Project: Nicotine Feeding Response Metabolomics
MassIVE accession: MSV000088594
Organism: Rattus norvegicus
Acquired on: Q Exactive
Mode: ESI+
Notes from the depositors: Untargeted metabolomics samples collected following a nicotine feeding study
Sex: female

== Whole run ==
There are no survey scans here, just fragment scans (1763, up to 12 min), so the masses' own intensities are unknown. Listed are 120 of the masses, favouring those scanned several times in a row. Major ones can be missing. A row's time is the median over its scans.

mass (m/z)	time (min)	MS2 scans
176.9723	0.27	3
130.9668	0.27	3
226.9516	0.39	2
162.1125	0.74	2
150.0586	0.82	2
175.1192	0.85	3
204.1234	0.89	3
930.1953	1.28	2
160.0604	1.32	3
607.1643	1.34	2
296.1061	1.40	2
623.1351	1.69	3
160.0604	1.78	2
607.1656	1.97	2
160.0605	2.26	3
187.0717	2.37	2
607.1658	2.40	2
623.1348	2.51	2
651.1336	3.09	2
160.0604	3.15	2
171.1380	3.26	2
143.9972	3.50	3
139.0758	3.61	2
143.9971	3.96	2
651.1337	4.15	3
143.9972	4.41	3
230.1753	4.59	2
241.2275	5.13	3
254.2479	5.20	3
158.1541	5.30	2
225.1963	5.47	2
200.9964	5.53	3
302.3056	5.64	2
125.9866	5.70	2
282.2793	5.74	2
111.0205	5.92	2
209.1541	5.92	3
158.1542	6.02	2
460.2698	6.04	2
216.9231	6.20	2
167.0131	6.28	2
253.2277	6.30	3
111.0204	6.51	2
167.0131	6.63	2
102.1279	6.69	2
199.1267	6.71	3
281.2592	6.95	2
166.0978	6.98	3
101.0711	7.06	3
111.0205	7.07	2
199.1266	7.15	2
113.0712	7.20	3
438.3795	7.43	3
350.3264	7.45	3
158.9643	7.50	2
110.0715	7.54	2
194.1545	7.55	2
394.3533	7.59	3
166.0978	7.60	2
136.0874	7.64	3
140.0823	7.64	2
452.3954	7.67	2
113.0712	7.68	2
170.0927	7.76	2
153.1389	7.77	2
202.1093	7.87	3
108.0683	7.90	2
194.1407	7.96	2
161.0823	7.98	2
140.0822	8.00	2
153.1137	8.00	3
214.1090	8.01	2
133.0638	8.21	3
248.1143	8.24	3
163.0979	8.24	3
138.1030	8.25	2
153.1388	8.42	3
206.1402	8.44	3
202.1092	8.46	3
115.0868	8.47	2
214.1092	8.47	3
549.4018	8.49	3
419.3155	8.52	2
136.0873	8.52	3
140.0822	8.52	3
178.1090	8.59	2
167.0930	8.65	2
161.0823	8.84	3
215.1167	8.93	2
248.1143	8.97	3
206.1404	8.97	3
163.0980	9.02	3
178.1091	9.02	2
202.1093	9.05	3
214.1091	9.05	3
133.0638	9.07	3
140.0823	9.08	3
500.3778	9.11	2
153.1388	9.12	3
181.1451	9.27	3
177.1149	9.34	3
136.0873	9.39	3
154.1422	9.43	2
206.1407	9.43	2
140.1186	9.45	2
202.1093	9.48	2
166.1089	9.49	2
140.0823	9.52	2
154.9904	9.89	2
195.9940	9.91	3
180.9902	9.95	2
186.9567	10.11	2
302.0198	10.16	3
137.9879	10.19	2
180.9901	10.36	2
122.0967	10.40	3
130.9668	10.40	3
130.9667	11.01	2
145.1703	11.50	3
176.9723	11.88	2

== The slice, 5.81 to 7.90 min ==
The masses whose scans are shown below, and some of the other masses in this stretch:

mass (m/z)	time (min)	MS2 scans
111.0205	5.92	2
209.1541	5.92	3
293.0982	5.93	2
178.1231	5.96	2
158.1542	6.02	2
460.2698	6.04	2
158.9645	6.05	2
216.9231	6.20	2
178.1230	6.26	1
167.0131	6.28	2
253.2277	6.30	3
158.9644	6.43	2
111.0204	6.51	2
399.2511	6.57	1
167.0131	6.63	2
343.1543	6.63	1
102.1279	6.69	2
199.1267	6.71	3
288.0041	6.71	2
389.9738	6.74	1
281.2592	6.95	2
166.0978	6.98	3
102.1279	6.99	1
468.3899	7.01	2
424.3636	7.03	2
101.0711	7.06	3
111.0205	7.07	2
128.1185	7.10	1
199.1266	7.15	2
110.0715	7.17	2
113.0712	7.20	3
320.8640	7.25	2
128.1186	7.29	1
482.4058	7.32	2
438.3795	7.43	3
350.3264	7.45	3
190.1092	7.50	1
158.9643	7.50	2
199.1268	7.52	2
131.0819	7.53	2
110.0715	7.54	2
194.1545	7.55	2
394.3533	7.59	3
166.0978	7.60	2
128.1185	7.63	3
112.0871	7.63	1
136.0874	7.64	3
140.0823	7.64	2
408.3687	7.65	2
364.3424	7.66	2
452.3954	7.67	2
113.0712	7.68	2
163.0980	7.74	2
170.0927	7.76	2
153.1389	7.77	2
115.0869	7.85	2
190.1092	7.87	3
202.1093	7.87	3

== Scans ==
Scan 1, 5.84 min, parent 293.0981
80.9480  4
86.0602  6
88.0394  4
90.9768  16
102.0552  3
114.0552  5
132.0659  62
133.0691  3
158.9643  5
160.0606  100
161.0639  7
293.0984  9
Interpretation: C10H16N2O8, seen as [M+H]+. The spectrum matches EDTA, O=C(O)CN(CCN(CC(=O)O)CC(=O)O)CC(=O)O (MSI level 2). Compound class: Organic acids and derivatives > Carboxylic acids and derivatives.
Peak assignments:
- m/z 293.0984 C10H17N2O8+ (precursor)
- m/z 160.0606 C6H10NO4+
- m/z 132.0659 C5H10NO3+
- m/z 114.0552 C5H8NO2+
- m/z 102.0552 C4H8NO2+
- m/z 88.0394 C3H6NO2+
- m/z 86.0602 C4H8NO+

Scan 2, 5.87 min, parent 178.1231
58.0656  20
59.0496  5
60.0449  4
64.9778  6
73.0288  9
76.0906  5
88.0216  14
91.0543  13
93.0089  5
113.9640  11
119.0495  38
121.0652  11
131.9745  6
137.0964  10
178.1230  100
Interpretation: Ion formula C11H16NO+; adduct and structure open.
Peak assignments:
- m/z 178.1230 C11H16NO+ (precursor)
- m/z 137.0964 C9H13O+ (loss of C2H3N)
- m/z 121.0652 C8H9O+ (loss of C3H7N)
- m/z 119.0495 C8H7O+ (loss of C3H9N)
- m/z 91.0543 C7H7+ (loss of C4H9NO)
- m/z 60.0449 C2H6NO+
- m/z 59.0496 C3H7O+
- m/z 58.0656 C3H8N+

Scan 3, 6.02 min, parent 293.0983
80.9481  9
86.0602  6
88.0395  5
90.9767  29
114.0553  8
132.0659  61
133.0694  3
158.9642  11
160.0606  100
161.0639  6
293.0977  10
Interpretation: Neutral formula C10H16N2O8 ([M+H]+); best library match EDTA, SMILES N(CCN(CC(=O)O)CC(=O)O)(CC(=O)O)CC(=O)O. (Organic acids and derivatives > Carboxylic acids and derivatives).
Peak assignments:
- m/z 293.0977 C10H17N2O8+ (precursor)
- m/z 160.0606 C6H10NO4+
- m/z 132.0659 C5H10NO3+
- m/z 114.0553 C5H8NO2+
- m/z 88.0395 C3H6NO2+
- m/z 86.0602 C4H8NO+

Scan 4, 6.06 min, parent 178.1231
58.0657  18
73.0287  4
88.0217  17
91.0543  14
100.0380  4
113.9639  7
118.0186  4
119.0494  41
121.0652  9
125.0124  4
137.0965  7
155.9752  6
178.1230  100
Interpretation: Ion formula C11H16NO+; adduct and structure open.
Structure candidates for C11H16NO [M]+, most likely first:
- (3-formylphenyl)methyl-trimethylazanium, C[N+](C)(C)Cc1cccc(C=O)c1, p=0.33
- (2-formylphenyl)methyl-trimethylazanium, C[N+](C)(C)Cc1ccccc1C=O, p=0.27
- trimethyl(phenacyl)azanium, C[N+](C)(C)CC(=O)c1ccccc1, p=0.16
- (4-formylphenyl)methyl-trimethylazanium, C[N+](C)(C)Cc1ccc(C=O)cc1, p=0.04
- not listed, p=0.20
Peak assignments:
- m/z 178.1230 C11H16NO+ (precursor)
- m/z 137.0965 C9H13O+ (loss of C2H3N)
- m/z 121.0652 C8H9O+ (loss of C3H7N)
- m/z 119.0494 C8H7O+ (loss of C3H9N)
- m/z 91.0543 C7H7+ (loss of C4H9NO)
- m/z 58.0657 C3H8N+

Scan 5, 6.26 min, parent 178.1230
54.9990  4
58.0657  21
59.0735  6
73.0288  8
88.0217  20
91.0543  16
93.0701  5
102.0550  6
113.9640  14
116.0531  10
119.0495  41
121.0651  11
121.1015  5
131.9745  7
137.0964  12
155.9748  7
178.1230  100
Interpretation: Ion formula C11H16NO+; adduct and structure open.
Structure candidates for C11H16NO [M]+, most likely first:
- trimethyl(phenacyl)azanium, C[N+](C)(C)CC(=O)c1ccccc1, p=0.26
- (2-formylphenyl)methyl-trimethylazanium, C[N+](C)(C)Cc1ccccc1C=O, p=0.20
- (3-formylphenyl)methyl-trimethylazanium, C[N+](C)(C)Cc1cccc(C=O)c1, p=0.13
- [(E)-2-(4-hydroxyphenyl)ethenyl]-trimethylazanium, C[N+](C)(C)C=Cc1ccc(O)cc1, p=0.12
- (4-formylphenyl)methyl-trimethylazanium, C[N+](C)(C)Cc1ccc(C=O)cc1, p=0.05
- not listed, p=0.24
Peak assignments:
- m/z 178.1230 C11H16NO+ (precursor)
- m/z 137.0964 C9H13O+ (loss of C2H3N)
- m/z 121.1015 C9H13+ (loss of C2H3NO)
- m/z 121.0651 C8H9O+ (loss of C3H7N)
- m/z 119.0495 C8H7O+ (loss of C3H9N)
- m/z 93.0701 C7H9+ (loss of C4H7NO)
- m/z 91.0543 C7H7+ (loss of C4H9NO)
- m/z 58.0657 C3H8N+

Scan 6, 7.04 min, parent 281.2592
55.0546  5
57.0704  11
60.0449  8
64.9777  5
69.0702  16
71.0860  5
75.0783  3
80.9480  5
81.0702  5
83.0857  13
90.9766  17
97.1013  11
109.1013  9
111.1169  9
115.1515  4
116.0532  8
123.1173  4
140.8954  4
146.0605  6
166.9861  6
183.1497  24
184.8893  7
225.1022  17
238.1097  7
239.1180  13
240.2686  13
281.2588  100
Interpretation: Ion formula C17H33N2O+; adduct and structure open. This ion alone may not settle the call.
Peak assignments:
- m/z 281.2588 C17H33N2O+ (precursor)
- m/z 183.1497 C10H19N2O+ (loss of C7H14)
- m/z 123.1173 C9H15+
- m/z 111.1169 C8H15+
- m/z 109.1013 C8H13+
- m/z 97.1013 C7H13+
- m/z 83.0857 C6H11+
- m/z 81.0702 C6H9+
- m/z 71.0860 C5H11+
- m/z 69.0702 C5H9+
- m/z 60.0449 C2H6NO+
- m/z 57.0704 C4H9+
- m/z 55.0546 C4H7+

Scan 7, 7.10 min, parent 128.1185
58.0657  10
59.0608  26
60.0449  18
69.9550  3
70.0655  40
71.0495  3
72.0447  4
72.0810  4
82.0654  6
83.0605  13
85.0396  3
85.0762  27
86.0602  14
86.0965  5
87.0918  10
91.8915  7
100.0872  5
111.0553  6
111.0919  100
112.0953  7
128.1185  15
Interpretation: Ion formula C6H14N3+; adduct and structure open.
Structure candidates for C6H13N3 [M+H]+, most likely first:
- 2-(2-methyl-4,5-dihydroimidazol-1-yl)ethanamine, CC1=NCCN1CCN, p=0.10
- not listed, p=0.90
Peak assignments:
- m/z 128.1185 C6H14N3+ (precursor)
- m/z 111.0919 C6H11N2+ (loss of NH3)
- m/z 100.0872 C4H10N3+ (loss of C2H4)
- m/z 87.0918 C4H11N2+ (loss of C2H3N)
- m/z 86.0965 C5H12N+ (loss of CH2N2)
- m/z 85.0762 C4H9N2+ (loss of C2H5N)
- m/z 83.0605 C4H7N2+ (loss of C2H7N)
- m/z 82.0654 C5H8N+ (loss of CH6N2)
- m/z 72.0810 C4H10N+ (loss of C2H4N2)
- m/z 70.0655 C4H8N+ (loss of C2H6N2)
- m/z 59.0608 C2H7N2+ (loss of C4H7N)
- m/z 58.0657 C3H8N+ (loss of C3H6N2)

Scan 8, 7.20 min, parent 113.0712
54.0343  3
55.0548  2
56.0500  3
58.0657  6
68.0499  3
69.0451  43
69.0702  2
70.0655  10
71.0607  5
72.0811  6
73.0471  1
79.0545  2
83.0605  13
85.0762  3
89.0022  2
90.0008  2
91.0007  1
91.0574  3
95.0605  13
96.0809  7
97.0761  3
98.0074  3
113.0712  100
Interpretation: C5H9N2O+; most likely C5H8N2O as [M+H]+. No structure assigned.
Structure candidates for C5H8N2O [M+H]+, most likely first:
- OCCn1ccnc1, p=0.19
- not listed, p=0.81
Peak assignments:
- m/z 113.0712 C5H9N2O+ (precursor)
- m/z 95.0605 C5H7N2+ (loss of H2O)
- m/z 85.0762 C4H9N2+ (loss of CO)
- m/z 83.0605 C4H7N2+ (loss of CH2O)
- m/z 71.0607 C3H7N2+ (loss of C2H2O)
- m/z 70.0655 C4H8N+ (loss of HNCO)
- m/z 69.0451 C3H5N2+ (loss of C2H4O)
- m/z 68.0499 C4H6N+ (loss of CH3NO)
- m/z 58.0657 C3H8N+ (loss of C2HNO)
- m/z 56.0500 C3H6N+ (loss of C2H3NO)
- m/z 54.0343 C3H4N+ (loss of C2H5NO)

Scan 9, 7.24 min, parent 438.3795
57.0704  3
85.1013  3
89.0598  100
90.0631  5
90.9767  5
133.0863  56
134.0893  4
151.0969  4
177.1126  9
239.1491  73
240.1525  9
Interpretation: C23H52NO6+; most likely C23H48O6 as [M+NH4]+. No structure assigned. Class: Organooxygen compounds.
Structure candidates for C23H48O6 [M+NH4]+, most likely first:
- 2-[2-[2-[2-(2-tridecoxyethoxy)ethoxy]ethoxy]ethoxy]ethanol, CCCCCCCCCCCCCOCCOCCOCCOCCOCCO, p=0.13
- CCCCCCCCCCCC(C)OCCOCCOCCOCCOCCO (in silico), p=0.08
- CCCCCCCC(CCCCC)OCCOCCOCCOCCOCCO, p=0.03
- not listed, p=0.76
Peak assignments:
- m/z 239.1491 C10H23O6+

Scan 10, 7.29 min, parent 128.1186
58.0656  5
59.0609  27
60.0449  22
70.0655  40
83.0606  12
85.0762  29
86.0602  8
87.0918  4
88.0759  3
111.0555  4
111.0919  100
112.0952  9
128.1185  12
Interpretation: Ion formula C6H14N3+; adduct and structure open.
Structure candidates for C6H13N3 [M+H]+, most likely first:
- 2-(2-methyl-4,5-dihydroimidazol-1-yl)ethanamine, CC1=NCCN1CCN, p=0.10
- not listed, p=0.90
Peak assignments:
- m/z 128.1185 C6H14N3+ (precursor)
- m/z 111.0919 C6H11N2+ (loss of NH3)
- m/z 85.0762 C4H9N2+ (loss of C2H5N)
- m/z 83.0606 C4H7N2+ (loss of C2H7N)
- m/z 70.0655 C4H8N+ (loss of C2H6N2)
- m/z 59.0609 C2H7N2+ (loss of C4H7N)
- m/z 58.0656 C3H8N+ (loss of C3H6N2)

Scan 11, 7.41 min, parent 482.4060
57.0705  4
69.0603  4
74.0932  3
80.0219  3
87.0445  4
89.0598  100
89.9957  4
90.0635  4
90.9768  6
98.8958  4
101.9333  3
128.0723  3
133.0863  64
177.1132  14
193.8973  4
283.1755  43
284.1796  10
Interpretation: C25H56NO7+; most likely C25H52O7 as [M+NH4]+. No structure assigned. Class: Organooxygen compounds.
Structure candidates for C25H52O7 [M+NH4]+, most likely first:
- CCCCCCCCCCCCCOCCOCCOCCOCCOCCOCCO, p=0.28
- CCCCCCCCCCCC(C)OCCOCCOCCOCCOCCOCCO (in silico), p=0.06
- not listed, p=0.66
Peak assignments:
- m/z 283.1755 C12H27O7+
- m/z 87.0445 C4H7O2+
- m/z 57.0705 C4H9+

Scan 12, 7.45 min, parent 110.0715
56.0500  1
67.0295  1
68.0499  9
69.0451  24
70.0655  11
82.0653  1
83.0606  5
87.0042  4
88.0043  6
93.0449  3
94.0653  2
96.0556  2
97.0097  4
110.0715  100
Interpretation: Ion formula C5H8N3+; adduct and structure open.
Peak assignments:
- m/z 110.0715 C5H8N3+ (precursor)
- m/z 96.0556 C4H6N3+ (loss of CH2)
- m/z 93.0449 C5H5N2+ (loss of NH3)
- m/z 83.0606 C4H7N2+ (loss of HCN)
- m/z 70.0655 C4H8N+ (loss of CN2)
- m/z 69.0451 C3H5N2+ (loss of C2H3N)
- m/z 68.0499 C4H6N+ (loss of CH2N2)
- m/z 67.0295 C3H3N2+ (loss of C2H5N)
- m/z 56.0500 C3H6N+ (loss of C2H2N2)

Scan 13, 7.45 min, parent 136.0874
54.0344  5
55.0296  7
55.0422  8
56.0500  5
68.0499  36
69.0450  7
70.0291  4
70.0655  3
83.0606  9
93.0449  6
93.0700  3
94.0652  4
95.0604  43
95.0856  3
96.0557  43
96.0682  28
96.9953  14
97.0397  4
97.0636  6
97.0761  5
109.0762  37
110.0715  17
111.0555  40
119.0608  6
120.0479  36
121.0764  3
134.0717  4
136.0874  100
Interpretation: Ion formula C7H10N3+; adduct and structure open.
Peak assignments:
- m/z 136.0874 C7H10N3+ (precursor)
- m/z 119.0608 C7H7N2+ (loss of NH3)
- m/z 110.0715 C5H8N3+ (loss of C2H2)
- m/z 109.0762 C6H9N2+ (loss of HCN)
- m/z 97.0761 C5H9N2+ (loss of C2HN)
- m/z 96.0557 C4H6N3+ (loss of C3H4)
- m/z 95.0604 C5H7N2+ (loss of C2H3N)
- m/z 94.0652 C6H8N+ (loss of CH2N2)
- m/z 93.0449 C5H5N2+ (loss of C2H5N)
- m/z 83.0606 C4H7N2+ (loss of C3H3N)
- m/z 70.0655 C4H8N+ (loss of C3H2N2)
- m/z 69.0450 C3H5N2+ (loss of C4H5N)
- m/z 68.0499 C4H6N+ (loss of C3H4N2)
- m/z 56.0500 C3H6N+ (loss of C4H4N2)
- m/z 55.0296 C2H3N2+ (loss of C5H7N)
- m/z 54.0344 C3H4N+ (loss of C4H6N2)

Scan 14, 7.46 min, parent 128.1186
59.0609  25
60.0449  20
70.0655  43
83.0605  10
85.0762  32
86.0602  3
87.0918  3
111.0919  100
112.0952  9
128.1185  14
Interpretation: Ion formula C6H14N3+; adduct and structure open.
Structure candidates for C6H13N3 [M+H]+, most likely first:
- 2-(2-methyl-4,5-dihydroimidazol-1-yl)ethanamine, CC1=NCCN1CCN, p=0.10
- not listed, p=0.90
Peak assignments:
- m/z 128.1185 C6H14N3+ (precursor)
- m/z 111.0919 C6H11N2+ (loss of NH3)
- m/z 85.0762 C4H9N2+ (loss of C2H5N)
- m/z 83.0605 C4H7N2+ (loss of C2H7N)
- m/z 70.0655 C4H8N+ (loss of C2H6N2)
- m/z 59.0609 C2H7N2+ (loss of C4H7N)

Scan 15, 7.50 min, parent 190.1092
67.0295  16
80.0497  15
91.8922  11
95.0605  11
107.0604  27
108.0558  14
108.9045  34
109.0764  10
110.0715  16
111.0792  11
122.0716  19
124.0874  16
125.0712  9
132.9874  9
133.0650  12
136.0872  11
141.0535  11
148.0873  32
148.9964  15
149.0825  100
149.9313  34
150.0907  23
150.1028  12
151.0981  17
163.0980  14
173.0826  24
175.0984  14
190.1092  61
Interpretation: Ion formula C9H12N5+; adduct and structure open.
Peak assignments:
- m/z 190.1092 C9H12N5+ (precursor)
- m/z 173.0826 C9H9N4+ (loss of NH3)
- m/z 163.0980 C8H11N4+ (loss of HCN)
- m/z 151.0981 C7H11N4+ (loss of C2HN)
- m/z 150.1028 C8H12N3+ (loss of CN2)
- m/z 150.0907 C7H10N4+•
- m/z 149.0825 C7H9N4+ (loss of C2H3N)
- m/z 148.0873 C8H10N3+ (loss of CH2N2)
- m/z 136.0872 C7H10N3+ (loss of C2H2N2)
- m/z 124.0874 C6H10N3+ (loss of C3H2N2)
- m/z 122.0716 C6H8N3+ (loss of C3H4N2)
- m/z 110.0715 C5H8N3+ (loss of C4H4N2)
- m/z 109.0764 C6H9N2+ (loss of C3H3N3)
- m/z 108.0558 C5H6N3+ (loss of C4H6N2)
- m/z 107.0604 C6H7N2+ (loss of C3H5N3)
- m/z 95.0605 C5H7N2+ (loss of C4H5N3)
- m/z 80.0497 C5H6N+
- m/z 67.0295 C3H3N2+

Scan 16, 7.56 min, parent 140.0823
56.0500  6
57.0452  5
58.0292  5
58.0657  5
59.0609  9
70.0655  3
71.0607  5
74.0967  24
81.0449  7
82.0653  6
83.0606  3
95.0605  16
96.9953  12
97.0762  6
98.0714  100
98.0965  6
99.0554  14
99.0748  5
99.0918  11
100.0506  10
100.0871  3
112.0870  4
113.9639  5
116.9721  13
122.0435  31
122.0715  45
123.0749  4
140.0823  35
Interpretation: C6H10N3O+; most likely C6H9N3O as [M+H]+. No structure assigned.
Peak assignments:
- m/z 140.0823 C6H10N3O+ (precursor)
- m/z 122.0715 C6H8N3+ (loss of H2O)
- m/z 100.0506 C3H6N3O+ (loss of C3H4)
- m/z 99.0554 C4H7N2O+ (loss of C2H3N)
- m/z 98.0714 C4H8N3+ (loss of C2H2O)
- m/z 97.0762 C5H9N2+ (loss of HNCO)
- m/z 95.0605 C5H7N2+ (loss of CH3NO)
- m/z 82.0653 C5H8N+ (loss of CH2N2O)
- m/z 81.0449 C4H5N2+ (loss of C2H5NO)
- m/z 71.0607 C3H7N2+ (loss of C3H3NO)
- m/z 59.0609 C2H7N2+ (loss of C4H3NO)
- m/z 58.0657 C3H8N+ (loss of C3H2N2O)
- m/z 58.0292 C2H4NO+ (loss of C4H6N2)
- m/z 57.0452 C2H5N2+ (loss of C4H5NO)
- m/z 56.0500 C3H6N+ (loss of C3H4N2O)

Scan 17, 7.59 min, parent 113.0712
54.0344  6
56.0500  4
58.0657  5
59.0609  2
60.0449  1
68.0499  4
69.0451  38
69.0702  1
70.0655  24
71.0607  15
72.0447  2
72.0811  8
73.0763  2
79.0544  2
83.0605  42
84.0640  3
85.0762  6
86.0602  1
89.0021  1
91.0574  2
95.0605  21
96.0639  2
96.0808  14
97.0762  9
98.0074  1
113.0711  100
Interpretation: C5H9N2O+; most likely C5H8N2O as [M+H]+. No structure assigned.
Peak assignments:
- m/z 113.0711 C5H9N2O+ (precursor)
- m/z 95.0605 C5H7N2+ (loss of H2O)
- m/z 85.0762 C4H9N2+ (loss of CO)
- m/z 83.0605 C4H7N2+ (loss of CH2O)
- m/z 72.0447 C3H6NO+ (loss of C2H3N)
- m/z 71.0607 C3H7N2+ (loss of C2H2O)
- m/z 70.0655 C4H8N+ (loss of HNCO)
- m/z 69.0451 C3H5N2+ (loss of C2H4O)
- m/z 68.0499 C4H6N+ (loss of CH3NO)
- m/z 58.0657 C3H8N+ (loss of C2HNO)
- m/z 56.0500 C3H6N+ (loss of C2H3NO)
- m/z 54.0344 C3H4N+ (loss of C2H5NO)

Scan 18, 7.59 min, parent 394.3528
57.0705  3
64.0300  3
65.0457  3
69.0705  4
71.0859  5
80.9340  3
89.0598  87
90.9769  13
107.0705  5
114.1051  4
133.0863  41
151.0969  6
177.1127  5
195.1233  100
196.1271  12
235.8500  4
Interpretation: C21H48NO5+; most likely C21H44O5 as [M+NH4]+. No structure assigned. Class: Organooxygen compounds.
Structure candidates for C21H44O5 [M+NH4]+, most likely first:
- 2-[2-[2-(2-tridecoxyethoxy)ethoxy]ethoxy]ethanol, CCCCCCCCCCCCCOCCOCCOCCOCCO, p=0.13
- 2-[2-[2-(2-tridecan-7-yloxyethoxy)ethoxy]ethoxy]ethanol, CCCCCCC(CCCCCC)OCCOCCOCCOCCO, p=0.06
- CCCCCCCCCCCC(C)OCCOCCOCCOCCO (in silico), p=0.04
- not listed, p=0.77
Peak assignments:
- m/z 195.1233 C8H19O5+
- m/z 151.0969 C6H15O4+
- m/z 107.0705 C4H11O3+
- m/z 71.0859 C5H11+
- m/z 69.0705 C5H9+

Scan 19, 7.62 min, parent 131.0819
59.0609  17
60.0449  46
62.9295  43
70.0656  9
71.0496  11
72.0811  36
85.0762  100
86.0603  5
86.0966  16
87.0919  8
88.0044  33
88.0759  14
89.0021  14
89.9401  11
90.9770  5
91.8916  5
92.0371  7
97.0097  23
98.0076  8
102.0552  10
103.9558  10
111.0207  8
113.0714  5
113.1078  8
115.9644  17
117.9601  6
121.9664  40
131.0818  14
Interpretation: C5H11N2O2+; most likely C5H10N2O2 as [M+H]+. No structure assigned.
Peak assignments:
- m/z 131.0818 C5H11N2O2+ (precursor)
- m/z 113.0714 C5H9N2O+ (loss of H2O)
- m/z 102.0552 C4H8NO2+ (loss of CH3N)
- m/z 88.0759 C4H10NO+ (loss of HNCO)
- m/z 87.0919 C4H11N2+ (loss of CO2)
- m/z 86.0603 C4H8NO+ (loss of CH3NO)
- m/z 85.0762 C4H9N2+ (loss of CH2O2)
- m/z 72.0811 C4H10N+ (loss of CHNO2)
- m/z 71.0496 C4H7O+ (loss of CH4N2O)
- m/z 70.0656 C4H8N+ (loss of CH3NO2)
- m/z 60.0449 C2H6NO+ (loss of C3H5NO)
- m/z 59.0609 C2H7N2+ (loss of C3H4O2)

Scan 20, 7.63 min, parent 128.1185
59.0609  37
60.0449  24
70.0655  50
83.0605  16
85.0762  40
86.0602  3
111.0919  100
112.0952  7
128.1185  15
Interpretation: Ion formula C6H14N3+; adduct and structure open.
Structure candidates for C6H13N3 [M+H]+, most likely first:
- 2-(2-methyl-4,5-dihydroimidazol-1-yl)ethanamine, CC1=NCCN1CCN, p=0.10
- not listed, p=0.90
Peak assignments:
- m/z 128.1185 C6H14N3+ (precursor)
- m/z 111.0919 C6H11N2+ (loss of NH3)
- m/z 85.0762 C4H9N2+ (loss of C2H5N)
- m/z 83.0605 C4H7N2+ (loss of C2H7N)
- m/z 70.0655 C4H8N+ (loss of C2H6N2)
- m/z 59.0609 C2H7N2+ (loss of C4H7N)

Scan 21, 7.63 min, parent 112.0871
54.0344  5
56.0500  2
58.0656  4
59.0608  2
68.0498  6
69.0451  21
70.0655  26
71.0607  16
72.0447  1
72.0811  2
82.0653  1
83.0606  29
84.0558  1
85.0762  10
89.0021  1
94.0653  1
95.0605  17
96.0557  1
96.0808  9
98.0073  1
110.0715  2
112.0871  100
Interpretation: Ion formula C5H10N3+; adduct and structure open.
Peak assignments:
- m/z 112.0871 C5H10N3+ (precursor)
- m/z 95.0605 C5H7N2+ (loss of NH3)
- m/z 85.0762 C4H9N2+ (loss of HCN)
- m/z 83.0606 C4H7N2+ (loss of CH3N)
- m/z 72.0811 C4H10N+ (loss of CN2)
- m/z 71.0607 C3H7N2+ (loss of C2H3N)
- m/z 70.0655 C4H8N+ (loss of CH2N2)
- m/z 69.0451 C3H5N2+ (loss of C2H5N)
- m/z 68.0498 C4H6N+ (loss of CH4N2)
- m/z 59.0608 C2H7N2+ (loss of C3H3N)
- m/z 58.0656 C3H8N+ (loss of C2H2N2)
- m/z 56.0500 C3H6N+ (loss of C2H4N2)
- m/z 54.0344 C3H4N+ (loss of C2H6N2)

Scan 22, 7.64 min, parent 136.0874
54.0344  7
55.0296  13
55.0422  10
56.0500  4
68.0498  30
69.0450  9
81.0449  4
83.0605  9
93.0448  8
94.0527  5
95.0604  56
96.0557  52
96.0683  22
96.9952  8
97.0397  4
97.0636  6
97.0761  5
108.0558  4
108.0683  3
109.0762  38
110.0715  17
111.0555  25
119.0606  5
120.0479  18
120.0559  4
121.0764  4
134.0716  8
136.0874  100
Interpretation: Ion formula C7H10N3+; adduct and structure open.
Peak assignments:
- m/z 136.0874 C7H10N3+ (precursor)
- m/z 120.0559 C6H6N3+ (loss of CH4)
- m/z 119.0606 C7H7N2+ (loss of NH3)
- m/z 110.0715 C5H8N3+ (loss of C2H2)
- m/z 109.0762 C6H9N2+ (loss of HCN)
- m/z 108.0558 C5H6N3+ (loss of C2H4)
- m/z 97.0761 C5H9N2+ (loss of C2HN)
- m/z 96.0557 C4H6N3+ (loss of C3H4)
- m/z 95.0604 C5H7N2+ (loss of C2H3N)
- m/z 93.0448 C5H5N2+ (loss of C2H5N)
- m/z 83.0605 C4H7N2+ (loss of C3H3N)
- m/z 81.0449 C4H5N2+ (loss of C3H5N)
- m/z 69.0450 C3H5N2+ (loss of C4H5N)
- m/z 68.0498 C4H6N+ (loss of C3H4N2)
- m/z 56.0500 C3H6N+ (loss of C4H4N2)
- m/z 55.0296 C2H3N2+ (loss of C5H7N)
- m/z 54.0344 C3H4N+ (loss of C4H6N2)

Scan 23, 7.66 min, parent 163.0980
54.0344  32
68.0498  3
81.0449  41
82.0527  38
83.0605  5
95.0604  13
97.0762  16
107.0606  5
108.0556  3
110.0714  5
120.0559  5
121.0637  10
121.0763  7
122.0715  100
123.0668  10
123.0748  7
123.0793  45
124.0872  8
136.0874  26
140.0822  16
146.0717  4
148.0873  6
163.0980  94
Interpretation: Ion formula C8H11N4+; adduct and structure open.
Peak assignments:
- m/z 163.0980 C8H11N4+ (precursor)
- m/z 146.0717 C8H8N3+ (loss of NH3)
- m/z 136.0874 C7H10N3+ (loss of HCN)
- m/z 124.0872 C6H10N3+ (loss of C2HN)
- m/z 123.0793 C6H9N3+•
- m/z 123.0668 C5H7N4+ (loss of C3H4)
- m/z 122.0715 C6H8N3+ (loss of C2H3N)
- m/z 121.0763 C7H9N2+ (loss of CH2N2)
- m/z 120.0559 C6H6N3+ (loss of C2H5N)
- m/z 110.0714 C5H8N3+ (loss of C3H3N)
- m/z 107.0606 C6H7N2+ (loss of C2H4N2)
- m/z 97.0762 C5H9N2+ (loss of C3H2N2)
- m/z 95.0604 C5H7N2+ (loss of C3H4N2)
- m/z 83.0605 C4H7N2+ (loss of C4H4N2)
- m/z 81.0449 C4H5N2+ (loss of C4H6N2)
- m/z 54.0344 C3H4N+

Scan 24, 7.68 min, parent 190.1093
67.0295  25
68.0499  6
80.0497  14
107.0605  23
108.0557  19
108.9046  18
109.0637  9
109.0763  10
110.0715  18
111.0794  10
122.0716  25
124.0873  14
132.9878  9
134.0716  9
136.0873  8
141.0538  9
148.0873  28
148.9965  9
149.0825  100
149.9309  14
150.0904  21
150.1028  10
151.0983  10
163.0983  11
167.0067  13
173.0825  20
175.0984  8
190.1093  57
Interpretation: Ion formula C9H12N5+; adduct and structure open.
Peak assignments:
- m/z 190.1093 C9H12N5+ (precursor)
- m/z 173.0825 C9H9N4+ (loss of NH3)
- m/z 163.0983 C8H11N4+ (loss of HCN)
- m/z 151.0983 C7H11N4+ (loss of C2HN)
- m/z 150.1028 C8H12N3+ (loss of CN2)
- m/z 150.0904 C7H10N4+•
- m/z 149.0825 C7H9N4+ (loss of C2H3N)
- m/z 148.0873 C8H10N3+ (loss of CH2N2)
- m/z 136.0873 C7H10N3+ (loss of C2H2N2)
- m/z 134.0716 C7H8N3+ (loss of C2H4N2)
- m/z 124.0873 C6H10N3+ (loss of C3H2N2)
- m/z 122.0716 C6H8N3+ (loss of C3H4N2)
- m/z 110.0715 C5H8N3+ (loss of C4H4N2)
- m/z 109.0763 C6H9N2+ (loss of C3H3N3)
- m/z 108.0557 C5H6N3+ (loss of C4H6N2)
- m/z 107.0605 C6H7N2+ (loss of C3H5N3)
- m/z 80.0497 C5H6N+
- m/z 68.0499 C4H6N+
- m/z 67.0295 C3H3N2+

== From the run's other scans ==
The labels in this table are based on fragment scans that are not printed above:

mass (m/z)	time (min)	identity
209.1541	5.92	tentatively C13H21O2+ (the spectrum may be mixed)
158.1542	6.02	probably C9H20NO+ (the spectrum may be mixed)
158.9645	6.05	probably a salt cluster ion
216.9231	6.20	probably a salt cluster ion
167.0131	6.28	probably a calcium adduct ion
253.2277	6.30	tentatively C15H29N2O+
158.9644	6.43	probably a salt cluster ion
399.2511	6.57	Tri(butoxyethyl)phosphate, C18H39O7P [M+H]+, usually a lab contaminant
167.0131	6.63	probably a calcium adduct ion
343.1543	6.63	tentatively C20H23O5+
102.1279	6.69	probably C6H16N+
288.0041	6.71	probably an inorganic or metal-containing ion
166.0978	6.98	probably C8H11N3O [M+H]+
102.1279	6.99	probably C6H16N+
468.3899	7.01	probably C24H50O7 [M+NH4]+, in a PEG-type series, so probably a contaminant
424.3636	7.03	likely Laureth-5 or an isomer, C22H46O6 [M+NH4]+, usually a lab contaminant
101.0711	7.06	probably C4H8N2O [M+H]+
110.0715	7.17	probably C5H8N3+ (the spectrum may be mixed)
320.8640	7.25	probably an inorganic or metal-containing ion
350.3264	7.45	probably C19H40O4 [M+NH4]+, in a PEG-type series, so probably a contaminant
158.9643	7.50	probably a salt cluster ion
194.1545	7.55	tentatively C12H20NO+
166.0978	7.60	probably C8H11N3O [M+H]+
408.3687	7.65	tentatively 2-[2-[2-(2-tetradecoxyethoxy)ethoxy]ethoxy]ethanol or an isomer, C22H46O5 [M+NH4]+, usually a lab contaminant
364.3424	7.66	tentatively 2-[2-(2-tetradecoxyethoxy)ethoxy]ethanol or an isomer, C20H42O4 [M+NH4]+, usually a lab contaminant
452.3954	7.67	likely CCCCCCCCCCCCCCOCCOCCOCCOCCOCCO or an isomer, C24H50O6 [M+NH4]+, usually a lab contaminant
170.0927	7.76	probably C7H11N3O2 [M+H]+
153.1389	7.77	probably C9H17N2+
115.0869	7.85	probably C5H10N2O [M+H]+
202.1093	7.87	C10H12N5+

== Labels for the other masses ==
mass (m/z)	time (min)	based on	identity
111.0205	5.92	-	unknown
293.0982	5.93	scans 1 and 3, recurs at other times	putatively EDTA, C10H16N2O8 [M+H]+, usually a lab contaminant (perhaps background, or a peak's tail)
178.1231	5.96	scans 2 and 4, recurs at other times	C11H16NO+ (perhaps background, or a peak's tail)
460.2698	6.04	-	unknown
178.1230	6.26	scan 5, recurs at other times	C11H16NO+ (perhaps background, or a peak's tail)
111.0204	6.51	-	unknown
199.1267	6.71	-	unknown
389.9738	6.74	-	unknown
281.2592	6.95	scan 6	probably C17H33N2O+
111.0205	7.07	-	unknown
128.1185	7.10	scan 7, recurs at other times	C6H14N3+ (perhaps background, or a peak's tail)
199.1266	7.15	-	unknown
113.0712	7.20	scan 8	probably C5H8N2O [M+H]+
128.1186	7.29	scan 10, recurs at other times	C6H14N3+ (perhaps background, or a peak's tail)
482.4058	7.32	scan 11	probably C25H52O7 [M+NH4]+, in a PEG-type series, so probably a contaminant
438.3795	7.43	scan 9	probably C23H48O6 [M+NH4]+, in a PEG-type series, so probably a contaminant
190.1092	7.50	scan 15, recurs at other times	C9H12N5+ (perhaps background, or a peak's tail)
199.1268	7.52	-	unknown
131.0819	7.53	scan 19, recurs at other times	probably C5H10N2O2 [M+H]+ (perhaps background, or a peak's tail)
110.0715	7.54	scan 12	C5H8N3+
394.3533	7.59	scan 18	probably C21H44O5 [M+NH4]+, in a PEG-type series, so probably a contaminant
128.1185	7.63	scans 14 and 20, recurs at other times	C6H14N3+ (perhaps background, or a peak's tail)
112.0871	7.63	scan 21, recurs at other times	C5H10N3+ (perhaps background, or a peak's tail)
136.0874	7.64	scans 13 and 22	C7H10N3+
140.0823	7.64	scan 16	probably C6H9N3O [M+H]+
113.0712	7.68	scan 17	probably C5H8N2O [M+H]+
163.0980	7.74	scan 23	C8H11N4+
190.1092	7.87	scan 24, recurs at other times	C9H12N5+ (perhaps background, or a peak's tail)